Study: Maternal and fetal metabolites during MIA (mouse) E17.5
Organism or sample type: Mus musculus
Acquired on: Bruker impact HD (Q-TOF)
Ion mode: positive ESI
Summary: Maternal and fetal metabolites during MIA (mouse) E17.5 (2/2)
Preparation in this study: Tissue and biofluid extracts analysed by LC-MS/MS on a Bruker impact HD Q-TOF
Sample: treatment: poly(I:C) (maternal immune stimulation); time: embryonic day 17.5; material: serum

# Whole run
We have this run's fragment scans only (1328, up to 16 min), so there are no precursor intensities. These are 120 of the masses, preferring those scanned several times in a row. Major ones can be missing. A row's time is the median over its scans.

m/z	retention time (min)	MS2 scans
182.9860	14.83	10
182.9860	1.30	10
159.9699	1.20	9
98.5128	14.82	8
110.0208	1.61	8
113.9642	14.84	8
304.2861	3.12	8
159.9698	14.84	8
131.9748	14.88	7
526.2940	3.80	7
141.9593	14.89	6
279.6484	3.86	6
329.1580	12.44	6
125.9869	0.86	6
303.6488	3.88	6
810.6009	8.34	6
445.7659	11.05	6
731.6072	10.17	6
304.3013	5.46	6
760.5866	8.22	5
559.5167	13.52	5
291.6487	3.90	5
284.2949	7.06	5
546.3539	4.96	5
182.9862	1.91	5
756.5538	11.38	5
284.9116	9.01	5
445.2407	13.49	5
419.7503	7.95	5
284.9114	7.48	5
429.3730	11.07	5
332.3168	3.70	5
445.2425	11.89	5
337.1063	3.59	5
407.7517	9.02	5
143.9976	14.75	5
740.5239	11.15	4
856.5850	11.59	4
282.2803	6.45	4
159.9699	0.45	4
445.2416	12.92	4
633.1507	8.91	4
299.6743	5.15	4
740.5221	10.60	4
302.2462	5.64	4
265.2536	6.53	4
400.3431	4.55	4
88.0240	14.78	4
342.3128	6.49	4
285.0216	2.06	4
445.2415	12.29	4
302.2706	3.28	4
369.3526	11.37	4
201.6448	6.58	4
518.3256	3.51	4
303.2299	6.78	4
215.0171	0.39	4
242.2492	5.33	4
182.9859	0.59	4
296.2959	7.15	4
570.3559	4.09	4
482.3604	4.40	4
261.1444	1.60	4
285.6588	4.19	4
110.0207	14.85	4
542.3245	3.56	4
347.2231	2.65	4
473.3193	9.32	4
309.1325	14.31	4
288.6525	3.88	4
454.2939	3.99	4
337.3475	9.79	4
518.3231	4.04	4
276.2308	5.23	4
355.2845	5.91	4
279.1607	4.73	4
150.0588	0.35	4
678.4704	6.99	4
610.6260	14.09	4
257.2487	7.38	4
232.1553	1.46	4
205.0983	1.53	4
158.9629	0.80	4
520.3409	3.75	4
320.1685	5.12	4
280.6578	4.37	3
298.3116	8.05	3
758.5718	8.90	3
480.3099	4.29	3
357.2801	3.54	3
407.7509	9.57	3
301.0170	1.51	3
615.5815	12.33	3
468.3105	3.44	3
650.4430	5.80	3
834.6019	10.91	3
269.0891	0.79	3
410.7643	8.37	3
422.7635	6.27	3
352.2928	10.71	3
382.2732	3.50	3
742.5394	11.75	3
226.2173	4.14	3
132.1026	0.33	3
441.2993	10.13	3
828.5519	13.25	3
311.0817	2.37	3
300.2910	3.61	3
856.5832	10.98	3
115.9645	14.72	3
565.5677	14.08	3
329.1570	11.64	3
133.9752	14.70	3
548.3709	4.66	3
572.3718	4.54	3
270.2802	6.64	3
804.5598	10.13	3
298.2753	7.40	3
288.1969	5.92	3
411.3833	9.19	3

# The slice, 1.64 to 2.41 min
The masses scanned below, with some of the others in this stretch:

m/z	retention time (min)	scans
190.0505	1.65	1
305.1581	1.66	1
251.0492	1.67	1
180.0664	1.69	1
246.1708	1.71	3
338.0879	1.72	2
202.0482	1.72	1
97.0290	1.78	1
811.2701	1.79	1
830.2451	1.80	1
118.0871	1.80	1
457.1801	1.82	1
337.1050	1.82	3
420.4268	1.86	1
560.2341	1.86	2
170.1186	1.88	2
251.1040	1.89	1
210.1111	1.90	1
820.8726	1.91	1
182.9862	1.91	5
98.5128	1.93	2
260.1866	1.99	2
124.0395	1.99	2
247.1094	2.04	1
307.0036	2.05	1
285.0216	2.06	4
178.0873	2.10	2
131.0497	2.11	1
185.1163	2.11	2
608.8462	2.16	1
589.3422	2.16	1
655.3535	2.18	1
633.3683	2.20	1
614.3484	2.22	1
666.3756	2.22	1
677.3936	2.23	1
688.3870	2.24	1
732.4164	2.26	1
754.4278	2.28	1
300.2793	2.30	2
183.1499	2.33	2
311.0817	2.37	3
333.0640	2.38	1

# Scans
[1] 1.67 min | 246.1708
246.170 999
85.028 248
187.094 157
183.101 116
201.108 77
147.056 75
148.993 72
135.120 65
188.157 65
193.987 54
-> Best ion formula, uncertain: C12H24NO4+.

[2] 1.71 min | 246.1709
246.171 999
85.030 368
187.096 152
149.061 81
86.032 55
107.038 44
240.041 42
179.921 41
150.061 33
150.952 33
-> The ion is C12H24NO4+. Estimated probability 0.96.
Peak assignments: 246.171 C12H24NO4+ precursor; 187.096 C9H15O4+ (C3H9N lost); 85.030 C4H5O2+

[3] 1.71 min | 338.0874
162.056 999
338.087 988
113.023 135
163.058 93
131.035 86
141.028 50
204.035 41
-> Likely formula C15H15NO8 ([M+H]+, ion C15H16NO8+). Estimated probability 0.82.
Peak assignments: 338.087 C15H16NO8+ precursor; 162.056 C9H8NO2+; 131.035 C5H7O4+; 113.023 C5H5O3+

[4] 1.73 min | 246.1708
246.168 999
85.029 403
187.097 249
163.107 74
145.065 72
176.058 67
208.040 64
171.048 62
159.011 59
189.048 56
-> Neutral losses: C3H9N to 187.097. No formula scored well. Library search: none.

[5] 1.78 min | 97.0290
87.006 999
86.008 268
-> Best ion formula, uncertain: C5H5O2+. May be an in-source fragment.

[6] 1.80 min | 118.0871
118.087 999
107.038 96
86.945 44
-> Best ion formula, uncertain: C5H12NO2+. This scan alone may not settle the call.

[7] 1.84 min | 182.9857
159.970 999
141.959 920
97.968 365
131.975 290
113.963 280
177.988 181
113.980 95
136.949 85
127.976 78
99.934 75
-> Reads as inorganic or metal-containing ion. Estimated probability 0.80.

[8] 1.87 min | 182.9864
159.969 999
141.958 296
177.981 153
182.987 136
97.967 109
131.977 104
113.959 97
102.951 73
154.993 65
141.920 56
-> Reads as inorganic or metal-containing ion. Estimated probability 0.80.

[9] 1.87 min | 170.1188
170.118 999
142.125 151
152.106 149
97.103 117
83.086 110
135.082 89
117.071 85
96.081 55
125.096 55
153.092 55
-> Likely formula C9H15NO2 ([M+H]+, ion C9H16NO2+). Estimated probability 0.91. Class: Piperidines.
Possible structures for C9H15NO2 [M+H]+ (probability): 0.30 Piperidione, CCC1(CC)C(=O)CCNC1=O; 0.70 none of these
Peak assignments: 170.118 C9H16NO2+ precursor; 153.092 C9H13O2+ (NH3 lost); 142.125 C8H16NO+ (CO lost); 135.082 C9H11O+ (H2O + NH3 lost); 125.096 C8H13O+ (CH3NO lost); 117.071 C9H9+ (2 H2O + NH3 lost); 97.103 C7H13+ (C2H3NO2 lost); 96.081 C6H10N+ (C3H6O2 lost); 83.086 C6H11+ (C3H5NO2 lost)

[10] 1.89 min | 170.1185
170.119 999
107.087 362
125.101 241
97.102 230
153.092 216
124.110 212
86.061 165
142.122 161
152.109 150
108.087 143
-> The ion is C9H16NO2+.

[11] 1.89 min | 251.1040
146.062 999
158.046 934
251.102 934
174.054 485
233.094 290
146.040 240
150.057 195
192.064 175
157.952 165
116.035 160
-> Likely 2-acetamido-4-(2-aminophenyl)-4-oxobutanoic acid, CC(=O)NC(CC(=O)c1ccccc1N)C(=O)O (C12H14N2O4, [M+H]+). Estimated probability 0.73.
Possible structures for C12H14N2O4 [M+H]+ (probability): 0.73 2-acetamido-4-(2-aminophenyl)-4-oxobutanoic acid, CC(=O)NC(CC(=O)c1ccccc1N)C(=O)O; 0.27 none of these
Peak assignments: 251.102 C12H15N2O4+ precursor; 233.094 C12H13N2O3+ (H2O lost); 174.054 C10H8NO2+ (C2H7NO2 lost); 158.046 C6H8NO4+ (piece *C(=O)CC(NC(C)=O)C(=O)O); 146.062 C9H8NO+; 116.035 C4H6NO3+ (piece *C(NC(C)=O)C(=O)O)

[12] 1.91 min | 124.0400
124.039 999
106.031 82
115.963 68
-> Best ion formula, uncertain: C6H6NO2+. This scan alone may not settle the call.

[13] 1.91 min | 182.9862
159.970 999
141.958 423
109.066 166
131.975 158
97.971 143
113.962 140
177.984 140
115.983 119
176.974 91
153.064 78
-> Reads as inorganic or metal-containing ion. Estimated probability 0.80.

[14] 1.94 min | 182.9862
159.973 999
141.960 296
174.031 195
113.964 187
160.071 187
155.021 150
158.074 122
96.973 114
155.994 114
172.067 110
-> Reads as inorganic or metal-containing ion. This scan alone may not settle the call. Estimated probability 0.78.

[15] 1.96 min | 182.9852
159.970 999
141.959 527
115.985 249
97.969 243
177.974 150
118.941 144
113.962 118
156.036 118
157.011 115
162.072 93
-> Reads as inorganic or metal-containing ion. Estimated probability 0.80.

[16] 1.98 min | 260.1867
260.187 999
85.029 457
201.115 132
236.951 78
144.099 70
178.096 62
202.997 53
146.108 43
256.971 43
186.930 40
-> The ion is C13H26NO4+. Estimated probability 0.91.
Peak assignments: 260.187 C13H26NO4+ precursor; 85.029 C4H5O2+

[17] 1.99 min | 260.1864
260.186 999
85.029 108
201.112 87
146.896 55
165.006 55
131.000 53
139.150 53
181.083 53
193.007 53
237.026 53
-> Best ion formula, uncertain: C13H26NO4+. This scan alone may not settle the call.

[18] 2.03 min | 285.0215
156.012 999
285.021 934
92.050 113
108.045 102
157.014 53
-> C10H9ClN4O2S, seen as [M+H]+. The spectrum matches Sulfachloropyridazine, n1nc(Cl)ccc1NS(=O)(=O)c1ccc(N)cc1 (MSI level 2). Ambiguous: Sulfaclozine (Nc1ccc(S(=O)(=O)Nc2cncc(Cl)n2)cc1) fits too.
Peak assignments: 285.021 C10H10ClN4O2S+ precursor; 156.012 C6H6NO2S+; 108.045 C6H6NO+; 92.050 C6H6N+

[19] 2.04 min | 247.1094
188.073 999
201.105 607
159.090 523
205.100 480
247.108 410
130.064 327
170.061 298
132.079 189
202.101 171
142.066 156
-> Likely N-Acetyltryptophan, CC(=O)NC(Cc1c[nH]c2ccccc12)C(=O)O (C13H14N2O3, [M+H]+). Estimated probability 0.83. Class: Carboxylic acids and derivatives.
Possible structures for C13H14N2O3 [M+H]+ (probability): 0.83 N-Acetyltryptophan, CC(=O)NC(Cc1c[nH]c2ccccc12)C(=O)O; 0.17 none of these
Peak assignments: 247.108 C13H15N2O3+ precursor; 205.100 C11H13N2O2+ (C2H2O lost); 188.073 C11H10NO2+ (piece *C(Cc1c[nH]c2ccccc12)C(=O)O); 170.061 C11H8NO+ (C2H7NO2 lost); 142.066 C10H8N+

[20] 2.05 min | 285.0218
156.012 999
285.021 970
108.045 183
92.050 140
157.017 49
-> Tentatively Sulfachloropyridazine, Nc1ccc(S(=O)(=O)Nc2ccc(Cl)nn2)cc1 (C10H9ClN4O2S, [M+H]+). Estimated probability 0.59.
Possible structures for C10H9ClN4O2S [M+H]+ (probability): 0.59 Sulfachloropyridazine, Nc1ccc(S(=O)(=O)Nc2ccc(Cl)nn2)cc1; 0.04 Sulfaclozine, Nc1ccc(S(=O)(=O)Nc2cncc(Cl)n2)cc1; 0.37 none of these
Peak assignments: 285.021 C10H10ClN4O2S+ precursor; 156.012 C6H6NO2S+; 108.045 C6H6NO+; 92.050 C6H6N+

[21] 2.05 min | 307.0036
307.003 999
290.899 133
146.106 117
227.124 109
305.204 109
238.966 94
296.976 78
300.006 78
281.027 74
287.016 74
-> Elutes with scan 18, and the two masses fit one molecule, C10H9ClN4O2S, as [M+H]+ there and [M+Na]+ here. So this ion is probably C10H9ClN4NaO2S+.

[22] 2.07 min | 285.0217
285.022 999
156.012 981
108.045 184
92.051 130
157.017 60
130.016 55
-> Tentatively Sulfachloropyridazine, Nc1ccc(S(=O)(=O)Nc2ccc(Cl)nn2)cc1 (C10H9ClN4O2S, [M+H]+). Estimated probability 0.59.
Possible structures for C10H9ClN4O2S [M+H]+ (probability): 0.59 Sulfachloropyridazine, Nc1ccc(S(=O)(=O)Nc2ccc(Cl)nn2)cc1; 0.04 Sulfaclozine, Nc1ccc(S(=O)(=O)Nc2cncc(Cl)n2)cc1; 0.37 none of these
Peak assignments: 285.022 C10H10ClN4O2S+ precursor; 156.012 C6H6NO2S+; 130.016 C4H5ClN3+; 108.045 C6H6NO+; 92.051 C6H6N+

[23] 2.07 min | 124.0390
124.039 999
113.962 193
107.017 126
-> Best ion formula, uncertain: C6H6NO2+. This scan alone may not settle the call.

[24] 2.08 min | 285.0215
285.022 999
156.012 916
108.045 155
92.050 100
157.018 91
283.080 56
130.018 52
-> Tentatively Sulfachloropyridazine, Nc1ccc(S(=O)(=O)Nc2ccc(Cl)nn2)cc1 (C10H9ClN4O2S, [M+H]+). Estimated probability 0.57.
Possible structures for C10H9ClN4O2S [M+H]+ (probability): 0.57 Sulfachloropyridazine, Nc1ccc(S(=O)(=O)Nc2ccc(Cl)nn2)cc1; 0.04 Sulfaclozine, Nc1ccc(S(=O)(=O)Nc2cncc(Cl)n2)cc1; 0.39 none of these
Peak assignments: 285.022 C10H10ClN4O2S+ precursor; 156.012 C6H6NO2S+; 130.018 C4H5ClN3+; 108.045 C6H6NO+; 92.050 C6H6N+

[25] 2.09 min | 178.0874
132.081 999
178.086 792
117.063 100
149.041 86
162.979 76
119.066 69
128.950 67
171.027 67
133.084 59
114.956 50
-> The ion is C10H12NO2+. This scan alone may not settle the call. Estimated probability 0.97.
Peak assignments: 178.086 C10H12NO2+ precursor; 132.081 C9H10N+ (CH2O2 lost)

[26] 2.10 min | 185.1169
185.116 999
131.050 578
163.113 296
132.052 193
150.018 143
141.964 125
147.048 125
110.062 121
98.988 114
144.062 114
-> No formula scored well. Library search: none.

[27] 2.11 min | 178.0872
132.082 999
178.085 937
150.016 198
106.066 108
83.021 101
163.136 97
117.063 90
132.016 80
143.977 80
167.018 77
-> Likely formula C10H11NO2 ([M+H]+, ion C10H12NO2+). Estimated probability 0.91.
Peak assignments: 178.085 C10H12NO2+ precursor; 132.082 C9H10N+ (CH2O2 lost); 106.066 C7H8N+ (C3H4O2 lost)

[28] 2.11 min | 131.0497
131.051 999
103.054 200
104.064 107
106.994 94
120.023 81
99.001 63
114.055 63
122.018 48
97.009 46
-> Best ion formula, uncertain: C9H7O+.

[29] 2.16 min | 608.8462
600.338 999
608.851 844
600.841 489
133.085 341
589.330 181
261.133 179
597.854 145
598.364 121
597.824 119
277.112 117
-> No formula scored well. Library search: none.

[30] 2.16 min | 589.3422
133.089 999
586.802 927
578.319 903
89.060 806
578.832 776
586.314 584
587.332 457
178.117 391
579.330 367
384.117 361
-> No formula scored well. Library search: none.

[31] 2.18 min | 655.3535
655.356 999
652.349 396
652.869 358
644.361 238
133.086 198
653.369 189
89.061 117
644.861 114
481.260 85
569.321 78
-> Best ion formula, uncertain: C28H56NaO15+.

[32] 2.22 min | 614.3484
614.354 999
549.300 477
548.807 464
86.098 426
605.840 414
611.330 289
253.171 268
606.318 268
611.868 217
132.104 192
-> No formula scored well. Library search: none.

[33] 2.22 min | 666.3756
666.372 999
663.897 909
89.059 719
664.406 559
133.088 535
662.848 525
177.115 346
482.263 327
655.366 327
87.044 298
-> No formula scored well. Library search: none.

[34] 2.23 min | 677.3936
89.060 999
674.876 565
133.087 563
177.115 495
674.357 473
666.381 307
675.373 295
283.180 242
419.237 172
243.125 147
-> Best ion formula, uncertain: C32H53N8O8+. The call may need more than this one scan. Estimated probability 0.52.

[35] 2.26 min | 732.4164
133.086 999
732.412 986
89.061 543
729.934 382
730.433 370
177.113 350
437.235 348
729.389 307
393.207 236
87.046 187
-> No formula scored well. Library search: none.

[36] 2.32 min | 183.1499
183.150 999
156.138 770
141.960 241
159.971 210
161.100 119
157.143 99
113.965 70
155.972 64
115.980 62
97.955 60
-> Likely formula C10H18N2O ([M+H]+, ion C10H19N2O+). This scan alone may not settle the call. Estimated probability 0.75.
Peak assignments: 183.150 C10H19N2O+ precursor; 156.138 C9H18NO+ (HCN lost)

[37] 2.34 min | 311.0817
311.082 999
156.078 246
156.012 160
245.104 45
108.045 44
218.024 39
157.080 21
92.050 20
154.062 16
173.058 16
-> C12H14N4O4S, seen as [M+H]+. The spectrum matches Sulfadimethoxine, c1(N)ccc(S(=O)(=O)Nc2cc(OC)nc(OC)n2)cc1 (MSI level 2). The isomer Sulfadoxine (COc1ncnc(NS(=O)(=O)c2ccc(N)cc2)c1OC) fits about as well.
Peak assignments: 311.082 C12H15N4O4S+ precursor; 245.104 C12H13N4O2+ (H2O2S lost); 218.024 C6H8N3O4S+ (C6H7N lost); 156.078 C6H10N3O2+; 156.012 C6H6NO2S+; 154.062 C6H8N3O2+; 108.045 C6H6NO+; 92.050 C6H6N+

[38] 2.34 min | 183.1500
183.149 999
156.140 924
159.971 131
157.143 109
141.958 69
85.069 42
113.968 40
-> Likely formula C10H18N2O ([M+H]+, ion C10H19N2O+). This scan alone may not settle the call. Estimated probability 0.91.
Peak assignments: 183.149 C10H19N2O+ precursor; 156.140 C9H18NO+ (HCN lost)

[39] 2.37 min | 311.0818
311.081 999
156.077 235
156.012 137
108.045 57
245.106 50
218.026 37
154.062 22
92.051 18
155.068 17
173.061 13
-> C12H14N4O4S, seen as [M+H]+. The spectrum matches Sulfadimethoxine, c1c(NS(=O)(=O)c2ccc(N)cc2)nc(OC)nc1OC (MSI level 2). Alternative with the same formula: Sulfadoxine (COc1ncnc(NS(=O)(=O)c2ccc(N)cc2)c1OC).
Peak assignments: 311.081 C12H15N4O4S+ precursor; 245.106 C12H13N4O2+ (H2O2S lost); 218.026 C6H8N3O4S+ (C6H7N lost); 156.077 C6H10N3O2+; 156.012 C6H6NO2S+; 154.062 C6H8N3O2+; 108.045 C6H6NO+; 92.051 C6H6N+

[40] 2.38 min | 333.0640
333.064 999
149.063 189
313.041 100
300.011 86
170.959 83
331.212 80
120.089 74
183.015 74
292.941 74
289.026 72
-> Appears at about the same time as scan 37, and together they fit one molecule, C12H14N4O4S, as [M+H]+ there and [M+Na]+ here. That would make the ion C12H14N4NaO4S+.

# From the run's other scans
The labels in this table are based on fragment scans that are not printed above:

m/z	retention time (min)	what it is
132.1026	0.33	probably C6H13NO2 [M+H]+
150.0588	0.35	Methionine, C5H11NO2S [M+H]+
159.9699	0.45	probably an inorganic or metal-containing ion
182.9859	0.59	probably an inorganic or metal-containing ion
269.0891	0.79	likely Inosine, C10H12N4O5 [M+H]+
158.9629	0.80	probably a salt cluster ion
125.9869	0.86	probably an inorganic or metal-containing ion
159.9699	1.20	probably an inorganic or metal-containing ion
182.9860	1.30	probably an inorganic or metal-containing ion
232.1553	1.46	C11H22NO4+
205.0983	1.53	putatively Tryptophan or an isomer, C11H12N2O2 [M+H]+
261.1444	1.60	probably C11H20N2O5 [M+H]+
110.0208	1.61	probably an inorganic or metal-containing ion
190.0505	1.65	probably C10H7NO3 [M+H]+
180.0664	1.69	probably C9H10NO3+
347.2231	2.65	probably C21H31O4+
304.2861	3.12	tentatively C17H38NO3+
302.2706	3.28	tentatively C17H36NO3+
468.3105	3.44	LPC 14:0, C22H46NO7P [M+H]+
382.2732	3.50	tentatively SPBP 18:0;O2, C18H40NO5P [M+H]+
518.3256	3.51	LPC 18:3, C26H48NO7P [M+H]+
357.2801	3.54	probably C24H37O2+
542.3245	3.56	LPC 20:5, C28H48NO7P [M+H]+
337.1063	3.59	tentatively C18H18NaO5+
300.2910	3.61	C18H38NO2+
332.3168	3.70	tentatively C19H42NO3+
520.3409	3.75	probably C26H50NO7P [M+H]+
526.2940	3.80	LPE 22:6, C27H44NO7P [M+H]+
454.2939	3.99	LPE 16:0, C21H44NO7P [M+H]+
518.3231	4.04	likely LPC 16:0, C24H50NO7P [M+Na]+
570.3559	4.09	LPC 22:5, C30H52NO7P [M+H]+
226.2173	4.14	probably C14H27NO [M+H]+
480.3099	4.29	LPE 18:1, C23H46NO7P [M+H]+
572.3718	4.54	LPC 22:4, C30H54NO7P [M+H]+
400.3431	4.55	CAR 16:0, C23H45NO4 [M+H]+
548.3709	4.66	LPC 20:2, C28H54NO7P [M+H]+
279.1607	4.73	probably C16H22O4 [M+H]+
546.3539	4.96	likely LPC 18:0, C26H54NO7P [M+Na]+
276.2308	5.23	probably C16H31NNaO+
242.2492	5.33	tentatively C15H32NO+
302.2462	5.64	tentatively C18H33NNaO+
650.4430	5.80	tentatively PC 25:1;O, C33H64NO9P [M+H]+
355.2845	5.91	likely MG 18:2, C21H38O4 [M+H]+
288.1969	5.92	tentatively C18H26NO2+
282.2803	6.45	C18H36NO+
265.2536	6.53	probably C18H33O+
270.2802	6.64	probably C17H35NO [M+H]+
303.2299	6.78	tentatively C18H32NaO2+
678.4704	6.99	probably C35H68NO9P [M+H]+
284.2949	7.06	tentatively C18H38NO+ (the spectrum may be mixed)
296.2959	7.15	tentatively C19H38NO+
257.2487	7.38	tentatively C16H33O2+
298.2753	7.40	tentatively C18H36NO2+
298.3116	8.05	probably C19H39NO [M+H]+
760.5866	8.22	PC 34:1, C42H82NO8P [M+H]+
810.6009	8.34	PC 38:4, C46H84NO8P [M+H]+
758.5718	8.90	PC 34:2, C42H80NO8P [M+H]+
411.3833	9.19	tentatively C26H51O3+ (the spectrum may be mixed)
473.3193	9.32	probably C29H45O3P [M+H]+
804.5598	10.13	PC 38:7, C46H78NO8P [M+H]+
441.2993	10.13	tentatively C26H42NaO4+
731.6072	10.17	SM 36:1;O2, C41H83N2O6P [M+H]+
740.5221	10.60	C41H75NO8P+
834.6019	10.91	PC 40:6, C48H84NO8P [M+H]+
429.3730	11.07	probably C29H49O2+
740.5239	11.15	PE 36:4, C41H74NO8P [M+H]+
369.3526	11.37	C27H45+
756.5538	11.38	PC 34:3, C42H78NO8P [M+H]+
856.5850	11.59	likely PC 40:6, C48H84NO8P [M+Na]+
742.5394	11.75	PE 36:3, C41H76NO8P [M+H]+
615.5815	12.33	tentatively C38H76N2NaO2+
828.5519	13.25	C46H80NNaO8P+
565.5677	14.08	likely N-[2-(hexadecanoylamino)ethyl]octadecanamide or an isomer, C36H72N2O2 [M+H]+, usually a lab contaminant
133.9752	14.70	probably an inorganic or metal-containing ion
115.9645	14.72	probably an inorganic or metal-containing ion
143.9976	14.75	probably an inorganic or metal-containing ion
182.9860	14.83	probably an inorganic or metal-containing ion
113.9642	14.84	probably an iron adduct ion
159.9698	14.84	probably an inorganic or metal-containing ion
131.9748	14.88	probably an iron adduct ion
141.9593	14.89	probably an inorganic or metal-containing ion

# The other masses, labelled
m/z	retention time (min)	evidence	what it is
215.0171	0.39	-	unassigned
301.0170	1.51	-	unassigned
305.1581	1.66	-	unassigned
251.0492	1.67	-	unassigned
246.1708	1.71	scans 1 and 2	tentatively C12H24NO4+
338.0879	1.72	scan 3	probably C15H15NO8 [M+H]+
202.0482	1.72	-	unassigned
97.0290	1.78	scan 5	tentatively C5H5O2+
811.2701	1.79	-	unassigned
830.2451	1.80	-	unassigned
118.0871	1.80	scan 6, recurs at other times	tentatively C5H12NO2+ (perhaps background, or a peak's tail)
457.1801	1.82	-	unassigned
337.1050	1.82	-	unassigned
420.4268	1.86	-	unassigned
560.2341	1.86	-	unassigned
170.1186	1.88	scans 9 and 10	probably C9H15NO2 [M+H]+
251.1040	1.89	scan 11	likely 2-acetamido-4-(2-aminophenyl)-4-oxobutanoic acid, C12H14N2O4 [M+H]+
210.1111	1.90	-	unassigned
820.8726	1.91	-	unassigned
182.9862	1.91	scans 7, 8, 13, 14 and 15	probably an inorganic or metal-containing ion
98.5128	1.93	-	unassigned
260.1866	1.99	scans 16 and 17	C13H26NO4+
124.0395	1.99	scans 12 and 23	tentatively C6H6NO2+
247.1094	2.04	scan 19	likely N-Acetyltryptophan, C13H14N2O3 [M+H]+
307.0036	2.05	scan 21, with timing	probably [M+Na]+ of the molecule that gives 285.0216 (putatively Sulfachloropyridazine or an isomer), often an added standard
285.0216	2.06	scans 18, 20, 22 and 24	putatively Sulfachloropyridazine or an isomer, C10H9ClN4O2S [M+H]+, often an added standard
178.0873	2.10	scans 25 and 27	probably C10H11NO2 [M+H]+
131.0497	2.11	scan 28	tentatively C9H7O+
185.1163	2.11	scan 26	unassigned
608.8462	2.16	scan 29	unassigned
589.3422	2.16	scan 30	unassigned
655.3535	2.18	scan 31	tentatively C28H56NaO15+
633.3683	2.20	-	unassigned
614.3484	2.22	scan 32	unassigned
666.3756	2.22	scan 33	unassigned
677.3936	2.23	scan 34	tentatively C32H53N8O8+
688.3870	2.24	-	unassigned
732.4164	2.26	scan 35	unassigned
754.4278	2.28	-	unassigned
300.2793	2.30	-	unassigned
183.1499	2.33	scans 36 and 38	probably C10H18N2O [M+H]+
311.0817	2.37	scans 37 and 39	putatively Sulfadimethoxine or an isomer, C12H14N4O4S [M+H]+, often an added standard
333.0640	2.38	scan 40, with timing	probably [M+Na]+ of the molecule that gives 311.0817 (putatively Sulfadimethoxine or an isomer), often an added standard
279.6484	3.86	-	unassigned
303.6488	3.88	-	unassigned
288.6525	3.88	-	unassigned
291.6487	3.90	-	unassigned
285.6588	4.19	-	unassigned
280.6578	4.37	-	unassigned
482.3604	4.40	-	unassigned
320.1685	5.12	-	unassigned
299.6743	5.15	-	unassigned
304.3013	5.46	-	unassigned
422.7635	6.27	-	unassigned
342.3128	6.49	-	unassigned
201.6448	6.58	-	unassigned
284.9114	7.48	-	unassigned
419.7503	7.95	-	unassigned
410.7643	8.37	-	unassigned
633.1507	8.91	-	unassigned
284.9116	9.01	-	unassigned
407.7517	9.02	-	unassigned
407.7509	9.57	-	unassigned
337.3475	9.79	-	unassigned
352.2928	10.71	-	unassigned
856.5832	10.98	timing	probably [M+Na]+ of the molecule that gives 834.6019 (PC 40:6)
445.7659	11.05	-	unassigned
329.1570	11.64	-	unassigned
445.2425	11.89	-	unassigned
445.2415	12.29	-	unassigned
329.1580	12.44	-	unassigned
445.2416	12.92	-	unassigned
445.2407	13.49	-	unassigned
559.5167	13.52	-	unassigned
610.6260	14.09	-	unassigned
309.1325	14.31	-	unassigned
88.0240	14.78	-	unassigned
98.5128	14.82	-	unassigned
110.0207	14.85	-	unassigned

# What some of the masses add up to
- At 2.06 min, 2 masses probably come from one molecule, putatively Sulfachloropyridazine or an isomer (C10H9ClN4O2S), often an added standard: 285.0216 [M+H]+ and 307.0036 [M+Na]+.
- At 2.37 min, 2 masses probably come from one molecule, putatively Sulfadimethoxine or an isomer (C12H14N4O4S), often an added standard: 311.0817 [M+H]+ and 333.0640 [M+Na]+.
- At 10.91 min, 2 masses probably come from one molecule, PC 40:6 (C48H84NO8P): 834.6019 [M+H]+ and 856.5832 [M+Na]+.